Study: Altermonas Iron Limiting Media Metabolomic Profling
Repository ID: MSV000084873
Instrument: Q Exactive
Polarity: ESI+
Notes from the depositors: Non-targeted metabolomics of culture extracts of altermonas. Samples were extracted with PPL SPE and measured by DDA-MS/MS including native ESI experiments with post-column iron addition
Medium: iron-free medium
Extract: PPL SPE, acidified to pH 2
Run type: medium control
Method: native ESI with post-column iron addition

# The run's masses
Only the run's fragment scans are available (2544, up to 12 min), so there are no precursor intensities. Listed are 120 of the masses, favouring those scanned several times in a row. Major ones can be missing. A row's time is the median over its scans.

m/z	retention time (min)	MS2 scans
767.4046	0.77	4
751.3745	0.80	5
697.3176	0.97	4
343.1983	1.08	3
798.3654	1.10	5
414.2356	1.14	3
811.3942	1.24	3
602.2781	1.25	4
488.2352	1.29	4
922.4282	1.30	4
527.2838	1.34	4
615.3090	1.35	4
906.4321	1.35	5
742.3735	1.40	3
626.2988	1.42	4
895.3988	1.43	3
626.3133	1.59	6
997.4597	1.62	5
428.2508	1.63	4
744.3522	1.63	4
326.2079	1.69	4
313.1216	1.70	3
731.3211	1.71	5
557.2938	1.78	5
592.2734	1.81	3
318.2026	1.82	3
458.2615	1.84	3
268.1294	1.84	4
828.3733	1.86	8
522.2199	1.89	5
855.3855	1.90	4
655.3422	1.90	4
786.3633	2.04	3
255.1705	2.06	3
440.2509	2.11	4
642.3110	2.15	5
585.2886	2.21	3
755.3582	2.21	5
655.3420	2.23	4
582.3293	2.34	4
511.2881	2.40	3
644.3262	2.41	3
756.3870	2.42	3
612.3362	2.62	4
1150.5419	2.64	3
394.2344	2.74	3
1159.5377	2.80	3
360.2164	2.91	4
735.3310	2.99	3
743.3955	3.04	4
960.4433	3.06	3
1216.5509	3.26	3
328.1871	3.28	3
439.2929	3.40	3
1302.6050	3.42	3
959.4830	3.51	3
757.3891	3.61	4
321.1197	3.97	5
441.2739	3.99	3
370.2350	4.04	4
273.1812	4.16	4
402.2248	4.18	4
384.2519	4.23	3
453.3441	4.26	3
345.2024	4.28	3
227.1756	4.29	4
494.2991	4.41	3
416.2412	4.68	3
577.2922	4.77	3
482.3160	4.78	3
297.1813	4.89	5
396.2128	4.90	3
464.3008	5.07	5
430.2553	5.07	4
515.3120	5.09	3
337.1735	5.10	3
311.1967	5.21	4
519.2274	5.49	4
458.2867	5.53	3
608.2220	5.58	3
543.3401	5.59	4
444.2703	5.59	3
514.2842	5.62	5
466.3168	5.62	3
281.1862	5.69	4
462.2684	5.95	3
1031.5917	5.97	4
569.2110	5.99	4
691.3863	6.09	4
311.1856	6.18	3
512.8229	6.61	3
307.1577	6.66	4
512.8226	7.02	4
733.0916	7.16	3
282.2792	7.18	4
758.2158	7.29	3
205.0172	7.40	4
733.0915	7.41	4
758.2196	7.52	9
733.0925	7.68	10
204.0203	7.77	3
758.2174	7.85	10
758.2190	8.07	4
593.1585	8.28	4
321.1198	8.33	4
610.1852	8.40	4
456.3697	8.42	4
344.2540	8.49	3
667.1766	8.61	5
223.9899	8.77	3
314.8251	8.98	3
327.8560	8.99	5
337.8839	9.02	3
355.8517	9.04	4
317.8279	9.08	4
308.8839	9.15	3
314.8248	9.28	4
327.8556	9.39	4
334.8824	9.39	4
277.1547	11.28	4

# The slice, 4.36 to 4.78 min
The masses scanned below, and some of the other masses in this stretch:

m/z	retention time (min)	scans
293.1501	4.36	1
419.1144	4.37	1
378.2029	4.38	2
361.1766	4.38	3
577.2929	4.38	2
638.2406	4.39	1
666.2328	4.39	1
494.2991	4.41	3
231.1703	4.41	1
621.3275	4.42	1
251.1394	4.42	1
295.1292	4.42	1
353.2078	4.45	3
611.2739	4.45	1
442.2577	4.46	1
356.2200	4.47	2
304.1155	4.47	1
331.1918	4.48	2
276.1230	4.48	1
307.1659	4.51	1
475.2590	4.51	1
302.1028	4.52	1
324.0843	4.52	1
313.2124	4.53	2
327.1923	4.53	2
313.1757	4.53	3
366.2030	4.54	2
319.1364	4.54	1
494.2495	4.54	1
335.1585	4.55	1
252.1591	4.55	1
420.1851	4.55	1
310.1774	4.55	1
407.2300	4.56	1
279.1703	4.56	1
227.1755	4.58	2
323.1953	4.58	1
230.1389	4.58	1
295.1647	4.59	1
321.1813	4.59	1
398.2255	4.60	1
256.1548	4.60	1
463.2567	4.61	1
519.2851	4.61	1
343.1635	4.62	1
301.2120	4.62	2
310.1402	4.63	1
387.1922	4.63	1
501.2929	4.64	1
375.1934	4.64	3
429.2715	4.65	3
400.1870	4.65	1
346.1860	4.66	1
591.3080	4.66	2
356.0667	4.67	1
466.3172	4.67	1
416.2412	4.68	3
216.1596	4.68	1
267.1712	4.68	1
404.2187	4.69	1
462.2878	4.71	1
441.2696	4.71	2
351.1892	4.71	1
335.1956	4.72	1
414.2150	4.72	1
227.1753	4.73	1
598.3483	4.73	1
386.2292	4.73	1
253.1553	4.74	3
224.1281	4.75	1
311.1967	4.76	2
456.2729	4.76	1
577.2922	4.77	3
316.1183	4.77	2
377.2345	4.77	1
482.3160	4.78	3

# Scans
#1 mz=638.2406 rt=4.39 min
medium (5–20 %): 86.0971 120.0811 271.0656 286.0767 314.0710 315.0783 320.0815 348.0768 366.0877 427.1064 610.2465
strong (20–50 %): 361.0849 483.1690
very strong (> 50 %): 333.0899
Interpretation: Mass differences fit CO to 610.2465. Small ions: 120.0811 C8H10N+, 86.0971 C5H12N+. Formula candidates: C25H40N3O16+, score 0.75. If right, neutral C25H39N3O16, [M+H]+. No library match.

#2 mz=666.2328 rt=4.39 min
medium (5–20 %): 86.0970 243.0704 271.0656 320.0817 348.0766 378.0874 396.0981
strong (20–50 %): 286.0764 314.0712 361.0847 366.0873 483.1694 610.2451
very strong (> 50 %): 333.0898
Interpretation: Small ions: 86.0970 C5H12N+. Formula candidates: C24H41N3NaO17+, score 0.20; C30H40N3O12S+, score 0.11. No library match.

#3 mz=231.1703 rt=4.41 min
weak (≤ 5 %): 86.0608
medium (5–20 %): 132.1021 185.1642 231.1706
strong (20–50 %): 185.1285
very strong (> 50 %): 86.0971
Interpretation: Mass differences fit C2H6O to 185.1285. Fragments: 185.1285 C9H17N2O2+, 86.0971 C5H12N+. [M+H]+ of C11H22N2O3; a weak lead is H-Ile-Val-OH, CCC(C)C(N)C(=O)NC(C(=O)O)C(C)C or something close to it. (p = 0.55). Class: Carboxylic acids and derivatives.
Ranked candidates for C11H22N2O3 [M+H]+:
- H-Ile-Val-OH, CCC(C)C(N)C(=O)NC(C(=O)O)C(C)C (0.25)
- Leucylvaline, CC(C)CC(N)C(=O)NC(C(=O)O)C(C)C (0.06)
- something else (0.69)

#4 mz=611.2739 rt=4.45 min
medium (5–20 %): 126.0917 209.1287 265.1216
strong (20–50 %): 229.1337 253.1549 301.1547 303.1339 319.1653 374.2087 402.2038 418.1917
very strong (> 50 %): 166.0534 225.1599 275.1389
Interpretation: Small ions: 126.0917 C7H12NO+. No formula scored well. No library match.

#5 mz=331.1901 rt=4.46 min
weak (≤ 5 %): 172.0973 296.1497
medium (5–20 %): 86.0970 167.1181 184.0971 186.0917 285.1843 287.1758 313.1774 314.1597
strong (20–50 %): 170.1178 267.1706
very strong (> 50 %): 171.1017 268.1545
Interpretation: Ion formula probably C20H27O4+. This spectrum alone may not be enough to confirm it. Some main peaks are unassigned, so the spectrum may be mixed.

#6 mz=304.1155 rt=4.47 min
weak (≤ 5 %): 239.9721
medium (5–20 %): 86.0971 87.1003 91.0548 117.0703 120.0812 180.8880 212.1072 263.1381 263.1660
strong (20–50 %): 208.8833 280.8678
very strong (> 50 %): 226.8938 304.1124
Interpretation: Small ions: 120.0812 C8H10N+, 117.0703 C9H9+, 91.0548 C7H7+, 86.0971 C5H12N+. No formula scored well. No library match.

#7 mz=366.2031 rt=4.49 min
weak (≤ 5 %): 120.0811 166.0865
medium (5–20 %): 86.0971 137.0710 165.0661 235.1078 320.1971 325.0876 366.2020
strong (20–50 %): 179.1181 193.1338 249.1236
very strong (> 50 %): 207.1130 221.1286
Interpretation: Mass differences fit CH2O2 to 320.1971. Ion formula probably C18H28N3O5+. (p = 0.51)

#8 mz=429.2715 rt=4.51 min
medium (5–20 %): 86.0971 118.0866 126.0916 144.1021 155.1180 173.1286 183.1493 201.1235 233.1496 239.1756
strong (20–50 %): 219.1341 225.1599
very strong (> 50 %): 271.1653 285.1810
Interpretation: Ion formula probably C20H37N4O6+. A better scan would help confirm this. (p = 0.68)

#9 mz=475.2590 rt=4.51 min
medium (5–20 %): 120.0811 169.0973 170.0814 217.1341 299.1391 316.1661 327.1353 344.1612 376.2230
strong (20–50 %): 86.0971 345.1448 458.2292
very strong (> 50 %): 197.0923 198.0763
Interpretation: Small ions: 170.0814 C8H12NO3+, 120.0811 C8H10N+, 86.0971 C5H12N+. No formula scored well. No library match.

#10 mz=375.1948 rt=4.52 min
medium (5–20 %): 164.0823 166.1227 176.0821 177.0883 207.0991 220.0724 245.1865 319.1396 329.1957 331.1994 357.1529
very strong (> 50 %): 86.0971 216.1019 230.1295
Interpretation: Small ions: 86.0971 C5H12N+. No formula scored well. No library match.

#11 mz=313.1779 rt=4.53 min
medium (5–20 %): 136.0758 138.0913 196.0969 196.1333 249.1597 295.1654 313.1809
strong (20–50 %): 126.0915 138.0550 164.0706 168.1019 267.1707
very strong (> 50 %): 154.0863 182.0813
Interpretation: C15H25N2O5+; most likely C15H24N2O5 as [M+H]+. No structure assigned. (p = 0.81)

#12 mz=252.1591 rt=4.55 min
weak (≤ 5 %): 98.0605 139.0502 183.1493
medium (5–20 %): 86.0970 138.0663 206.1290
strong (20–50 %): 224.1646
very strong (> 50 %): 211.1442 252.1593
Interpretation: Mass differences fit CO to 224.1646. Small ions: 86.0970 C5H12N+. No formula scored well. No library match.

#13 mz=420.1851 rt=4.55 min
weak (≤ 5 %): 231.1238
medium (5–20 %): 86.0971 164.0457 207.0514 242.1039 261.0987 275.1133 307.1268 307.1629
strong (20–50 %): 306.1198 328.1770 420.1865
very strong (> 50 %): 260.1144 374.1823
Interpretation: Small ions: 86.0971 C5H12N+. Formula candidates: C18H30NO10+, score 0.42. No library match. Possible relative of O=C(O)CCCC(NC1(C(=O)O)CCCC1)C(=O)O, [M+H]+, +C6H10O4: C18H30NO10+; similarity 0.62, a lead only.

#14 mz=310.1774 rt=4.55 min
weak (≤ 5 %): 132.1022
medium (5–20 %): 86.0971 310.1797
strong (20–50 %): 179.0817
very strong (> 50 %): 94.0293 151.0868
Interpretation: Small ions: 151.0868 C8H11N2O+, 94.0293 C5H4NO+, 86.0971 C5H12N+. Formula candidates: C15H24N3O4+, score 0.20. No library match.

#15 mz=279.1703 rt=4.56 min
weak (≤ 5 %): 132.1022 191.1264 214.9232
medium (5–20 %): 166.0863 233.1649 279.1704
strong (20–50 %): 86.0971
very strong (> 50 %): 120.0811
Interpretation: [M+H]+ of C15H22N2O3; a weak lead is H-Phe-Leu-OH, CC(C)CC(NC(=O)C(N)Cc1ccccc1)C(=O)O or something close to it. (p = 0.54) Class: Carboxylic acids and derivatives.

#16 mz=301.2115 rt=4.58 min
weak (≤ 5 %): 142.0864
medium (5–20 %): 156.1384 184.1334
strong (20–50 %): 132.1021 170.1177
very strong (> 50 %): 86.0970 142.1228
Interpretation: Fragments: 170.1177 C9H16NO2+, 142.1228 C8H16NO+, 132.1021 C6H14NO2+, 86.0970 C5H12N+. [M+H]+ of C15H28N2O4; a weak lead is CCCC(=O)NC(C(=O)NC(C(=O)O)C(C)C)C(C)CC or something close to it. (p = 0.51).
Ranked candidates for C15H28N2O4 [M+H]+:
- CCCC(=O)NC(C(=O)NC(C(=O)O)C(C)C)C(C)CC (0.19)
- CCCC(=O)NC(C(=O)NC(C(=O)O)C(C)CC)C(C)C (0.04)
- something else (0.77)

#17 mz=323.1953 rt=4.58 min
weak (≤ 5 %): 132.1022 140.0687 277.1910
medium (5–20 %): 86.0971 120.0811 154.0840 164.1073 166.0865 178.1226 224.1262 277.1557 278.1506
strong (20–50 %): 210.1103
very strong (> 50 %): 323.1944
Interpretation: Mass differences fit CH2O2 to 277.1910. Peaks explained: 210.1103 C9H17NNaO3+, 154.0840 C6H13NNaO2+, 120.0811 C8H10N+, 86.0971 C5H12N+. Ion formula probably C15H28N2NaO4+. (p = 0.59)

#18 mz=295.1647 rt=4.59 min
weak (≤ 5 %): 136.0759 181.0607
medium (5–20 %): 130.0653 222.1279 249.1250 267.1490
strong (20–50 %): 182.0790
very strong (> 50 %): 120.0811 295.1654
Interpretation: Small ions: 130.0653 C9H8N+, 120.0811 C8H10N+. No formula scored well. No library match.

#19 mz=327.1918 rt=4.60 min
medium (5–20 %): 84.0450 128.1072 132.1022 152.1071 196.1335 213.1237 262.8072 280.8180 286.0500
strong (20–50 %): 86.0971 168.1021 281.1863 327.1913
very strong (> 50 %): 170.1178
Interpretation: C16H27N2O5+; most likely C16H26N2O5 as [M+H]+. No structure assigned. (p = 0.90) Class: Carboxylic acids and derivatives.

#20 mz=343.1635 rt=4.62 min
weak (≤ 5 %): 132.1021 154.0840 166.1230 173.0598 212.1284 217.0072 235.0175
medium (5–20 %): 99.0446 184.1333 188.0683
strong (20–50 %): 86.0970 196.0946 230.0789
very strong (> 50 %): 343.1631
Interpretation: C17H24N2NaO4+; most likely C17H24N2O4 as [M+Na]+. No structure assigned. (p = 0.96) Class: Carboxylic acids and derivatives.

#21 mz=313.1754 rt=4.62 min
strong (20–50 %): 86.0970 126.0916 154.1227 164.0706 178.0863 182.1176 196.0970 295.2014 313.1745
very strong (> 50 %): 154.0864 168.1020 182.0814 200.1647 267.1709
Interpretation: C15H25N2O5+; most likely C15H24N2O5 as [M+H]+. No structure assigned. (p = 0.78)

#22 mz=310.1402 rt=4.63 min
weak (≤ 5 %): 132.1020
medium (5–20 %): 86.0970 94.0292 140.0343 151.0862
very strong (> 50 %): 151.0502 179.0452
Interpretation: C14H20N3O5+; most likely C14H19N3O5 as [M+H]+. No structure assigned. (p = 0.99).
Ranked candidates for C14H19N3O5 [M+H]+:
- CC(C)CC(NC(=O)CNC(=O)c1ncccc1O)C(=O)O (in silico) (0.17)
- CC(C)CC(NC(=O)CNC(=O)c1cccc(=O)[nH]1)C(=O)O (in silico) (0.03)
- something else (0.80)

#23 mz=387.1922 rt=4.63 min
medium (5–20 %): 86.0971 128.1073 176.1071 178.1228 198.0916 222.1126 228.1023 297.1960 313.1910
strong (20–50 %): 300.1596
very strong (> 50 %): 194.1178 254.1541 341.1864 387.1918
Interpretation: C21H27N2O5+; most likely C21H26N2O5 as [M+H]+. No structure assigned. (p = 0.88) Class: Carboxylic acids and derivatives.

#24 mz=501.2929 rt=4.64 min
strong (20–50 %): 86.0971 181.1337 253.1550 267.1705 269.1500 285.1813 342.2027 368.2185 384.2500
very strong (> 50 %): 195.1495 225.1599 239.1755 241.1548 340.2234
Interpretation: Small ions: 86.0971 C5H12N+. Formula candidates: C23H41N4O8+, score 0.14. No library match.

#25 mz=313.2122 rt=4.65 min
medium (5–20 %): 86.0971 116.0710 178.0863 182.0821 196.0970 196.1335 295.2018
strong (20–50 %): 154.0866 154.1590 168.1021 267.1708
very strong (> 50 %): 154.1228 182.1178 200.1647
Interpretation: C16H29N2O4+; most likely C16H28N2O4 as [M+H]+. No structure assigned. (p = 0.99)

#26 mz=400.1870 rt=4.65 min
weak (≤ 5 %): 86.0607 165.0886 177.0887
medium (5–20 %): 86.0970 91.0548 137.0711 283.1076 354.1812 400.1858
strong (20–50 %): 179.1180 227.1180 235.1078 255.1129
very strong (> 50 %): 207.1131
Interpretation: Ion formula probably C21H26N3O5+. (p = 0.83)

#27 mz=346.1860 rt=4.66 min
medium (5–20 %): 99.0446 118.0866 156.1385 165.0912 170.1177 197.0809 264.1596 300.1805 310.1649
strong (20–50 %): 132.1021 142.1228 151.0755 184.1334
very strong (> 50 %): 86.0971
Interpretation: C16H28NO7+; most likely C16H27NO7 as [M+H]+. No structure assigned. (p = 0.86) Class: Carboxylic acids and derivatives.

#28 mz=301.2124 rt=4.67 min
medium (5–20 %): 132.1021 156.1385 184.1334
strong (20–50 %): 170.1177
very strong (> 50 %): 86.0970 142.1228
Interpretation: [M+H]+ of C15H28N2O4; a weak lead is CCCC(=O)NC(C(=O)NC(C(=O)O)C(C)C)C(C)CC or something close to it. (p = 0.51). Class: Carboxylic acids and derivatives.
Ranked candidates for C15H28N2O4 [M+H]+:
- CCCC(=O)NC(C(=O)NC(C(=O)O)C(C)C)C(C)CC (0.19)
- CCCC(=O)NC(C(=O)NC(C(=O)O)C(C)CC)C(C)C (0.04)
- something else (0.77)

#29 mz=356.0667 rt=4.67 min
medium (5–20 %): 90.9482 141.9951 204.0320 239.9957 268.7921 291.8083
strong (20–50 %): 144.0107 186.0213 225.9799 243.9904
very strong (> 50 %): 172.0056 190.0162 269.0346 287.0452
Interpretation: Probably not a sample metabolite as such: iron adduct ion, FeC13H20N2O6+. (p = 0.84)

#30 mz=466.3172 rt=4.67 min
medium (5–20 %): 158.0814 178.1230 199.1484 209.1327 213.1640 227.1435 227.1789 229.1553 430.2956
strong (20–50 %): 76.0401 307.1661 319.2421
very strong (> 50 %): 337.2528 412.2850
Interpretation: glycocholic acid, C26H43NO6, [M+H]+, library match (level 2). SMILES CC(CCC(=O)NCC(=O)O)C1CCC2C3C(O)CC4CC(O)CCC4(C)C3CC(O)C12C. Belongs to Steroids and steroid derivatives.

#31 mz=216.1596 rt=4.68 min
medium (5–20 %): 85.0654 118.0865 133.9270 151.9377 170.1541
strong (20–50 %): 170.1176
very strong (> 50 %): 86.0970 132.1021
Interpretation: C11H22NO3+; most likely C11H21NO3 as [M+H]+. No structure assigned. (p = 0.97).
Ranked candidates for C11H21NO3 [M+H]+:
- 4-methyl-2-(3-methylbutanoylamino)pentanoic acid, CC(C)CC(=O)NC(CC(C)C)C(=O)O (in silico) (0.05)
- 4-methyl-2-(2-methylbutanoylamino)pentanoic acid, CCC(C)C(=O)NC(CC(C)C)C(=O)O (0.05)
- something else (0.90)

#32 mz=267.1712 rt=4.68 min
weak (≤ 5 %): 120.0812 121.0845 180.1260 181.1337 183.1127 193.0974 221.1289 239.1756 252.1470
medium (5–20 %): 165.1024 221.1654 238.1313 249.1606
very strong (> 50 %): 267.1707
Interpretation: Ion formula probably C14H23N2O3+. (p = 0.79)

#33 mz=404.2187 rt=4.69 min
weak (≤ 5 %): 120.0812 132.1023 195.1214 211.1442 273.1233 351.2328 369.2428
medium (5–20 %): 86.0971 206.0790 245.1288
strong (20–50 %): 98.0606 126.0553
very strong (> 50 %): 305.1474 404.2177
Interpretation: Ion formula probably C21H30N3O5+. Another ion of the same compound would help confirm this. (p = 0.81)

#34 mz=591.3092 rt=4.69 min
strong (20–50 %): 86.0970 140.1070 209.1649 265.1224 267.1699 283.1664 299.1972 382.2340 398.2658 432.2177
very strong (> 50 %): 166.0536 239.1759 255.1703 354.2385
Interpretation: Small ions: 86.0970 C5H12N+. No formula scored well. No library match.

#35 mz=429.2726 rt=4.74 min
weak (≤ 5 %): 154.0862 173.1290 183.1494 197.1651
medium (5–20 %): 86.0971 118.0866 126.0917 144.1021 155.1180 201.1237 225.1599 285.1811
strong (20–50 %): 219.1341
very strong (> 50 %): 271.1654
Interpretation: Ion formula probably C20H37N4O6+. A better scan would help confirm this. (p = 0.70)

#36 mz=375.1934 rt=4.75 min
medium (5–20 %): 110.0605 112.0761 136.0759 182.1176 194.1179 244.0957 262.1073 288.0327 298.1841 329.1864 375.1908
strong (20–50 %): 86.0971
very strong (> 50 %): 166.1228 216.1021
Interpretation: C20H27N2O5+; most likely C20H26N2O5 as [M+H]+. No structure assigned. (p = 0.84)

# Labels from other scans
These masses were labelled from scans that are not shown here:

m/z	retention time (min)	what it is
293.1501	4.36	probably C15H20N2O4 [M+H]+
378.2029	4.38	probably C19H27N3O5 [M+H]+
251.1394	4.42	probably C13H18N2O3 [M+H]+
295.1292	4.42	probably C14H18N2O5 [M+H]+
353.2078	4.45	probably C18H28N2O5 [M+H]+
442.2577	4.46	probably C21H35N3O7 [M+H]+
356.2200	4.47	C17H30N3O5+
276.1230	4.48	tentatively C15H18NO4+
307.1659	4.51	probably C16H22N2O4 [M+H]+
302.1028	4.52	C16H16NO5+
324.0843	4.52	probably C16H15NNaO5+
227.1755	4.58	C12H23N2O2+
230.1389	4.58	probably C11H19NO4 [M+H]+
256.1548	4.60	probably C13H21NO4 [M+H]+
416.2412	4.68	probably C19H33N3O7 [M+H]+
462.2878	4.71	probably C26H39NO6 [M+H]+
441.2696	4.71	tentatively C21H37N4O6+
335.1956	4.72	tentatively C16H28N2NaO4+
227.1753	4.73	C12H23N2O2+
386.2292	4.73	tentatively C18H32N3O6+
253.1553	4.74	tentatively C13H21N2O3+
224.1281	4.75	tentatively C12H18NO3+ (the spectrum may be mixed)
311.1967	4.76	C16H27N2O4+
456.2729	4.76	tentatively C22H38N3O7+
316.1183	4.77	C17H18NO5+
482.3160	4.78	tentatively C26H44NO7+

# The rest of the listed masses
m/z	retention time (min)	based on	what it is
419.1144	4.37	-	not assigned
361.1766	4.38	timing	probably [M+H-NH3]+ of the molecule that gives 378.2029 (C19H27N3O5)
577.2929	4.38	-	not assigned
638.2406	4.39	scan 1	not assigned
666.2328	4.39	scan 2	not assigned
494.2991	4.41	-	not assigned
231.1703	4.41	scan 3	tentatively H-Ile-Val-OH or an isomer, C11H22N2O3 [M+H]+
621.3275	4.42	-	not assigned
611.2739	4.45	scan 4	not assigned
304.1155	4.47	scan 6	not assigned
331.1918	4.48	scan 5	tentatively C20H27O4+ (the spectrum may be mixed)
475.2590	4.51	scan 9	not assigned
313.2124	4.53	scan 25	probably C16H28N2O4 [M+H]+
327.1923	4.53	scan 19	probably C16H26N2O5 [M+H]+
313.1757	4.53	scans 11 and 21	probably C15H24N2O5 [M+H]+
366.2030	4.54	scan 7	tentatively C18H28N3O5+
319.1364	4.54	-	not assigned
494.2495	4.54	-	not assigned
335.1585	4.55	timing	probably [M+Na]+ of the molecule that gives 313.1757 (C15H24N2O5)
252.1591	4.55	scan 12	not assigned
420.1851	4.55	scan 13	not assigned
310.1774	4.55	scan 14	not assigned
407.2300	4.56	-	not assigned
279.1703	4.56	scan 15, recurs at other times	tentatively H-Phe-Leu-OH or an isomer, C15H22N2O3 [M+H]+ (perhaps background, or a peak's tail)
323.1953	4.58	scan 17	tentatively C15H28N2NaO4+
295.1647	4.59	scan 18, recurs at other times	not assigned (perhaps background, or a peak's tail)
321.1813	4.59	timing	probably [M+H]+ of the molecule that gives 343.1635 (C17H24N2O4)
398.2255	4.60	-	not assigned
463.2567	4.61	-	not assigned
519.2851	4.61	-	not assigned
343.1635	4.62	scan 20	probably C17H24N2O4 [M+Na]+
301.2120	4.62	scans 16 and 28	tentatively CCCC(=O)NC(C(=O)NC(C(=O)O)C(C)C)C(C)CC or an isomer, C15H28N2O4 [M+H]+
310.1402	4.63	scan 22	probably C14H19N3O5 [M+H]+
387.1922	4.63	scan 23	probably C21H26N2O5 [M+H]+
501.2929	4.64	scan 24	not assigned
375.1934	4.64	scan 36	probably C20H26N2O5 [M+H]+
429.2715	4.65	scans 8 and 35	tentatively C20H37N4O6+
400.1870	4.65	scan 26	tentatively C21H26N3O5+
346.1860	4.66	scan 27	probably C16H27NO7 [M+H]+
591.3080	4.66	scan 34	not assigned
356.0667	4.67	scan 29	probably an iron adduct ion
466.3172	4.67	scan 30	putatively glycocholic acid, C26H43NO6 [M+H]+
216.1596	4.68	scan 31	probably C11H21NO3 [M+H]+
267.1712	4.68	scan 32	tentatively C14H23N2O3+
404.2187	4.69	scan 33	tentatively C21H30N3O5+
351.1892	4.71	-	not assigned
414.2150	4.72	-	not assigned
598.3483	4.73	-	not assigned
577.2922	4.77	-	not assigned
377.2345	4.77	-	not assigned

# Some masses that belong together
- At 4.38 min, 2 masses probably come from one molecule, C19H27N3O5: 378.2029 [M+H]+ and 361.1766 [M+H-NH3]+.
- At 4.53 min, 2 masses probably come from one molecule, C15H24N2O5: 313.1757 [M+H]+ and 335.1585 [M+Na]+.
- At 4.62 min, 2 masses probably come from one molecule, C17H24N2O4: 343.1635 [M+Na]+ and 321.1813 [M+H]+.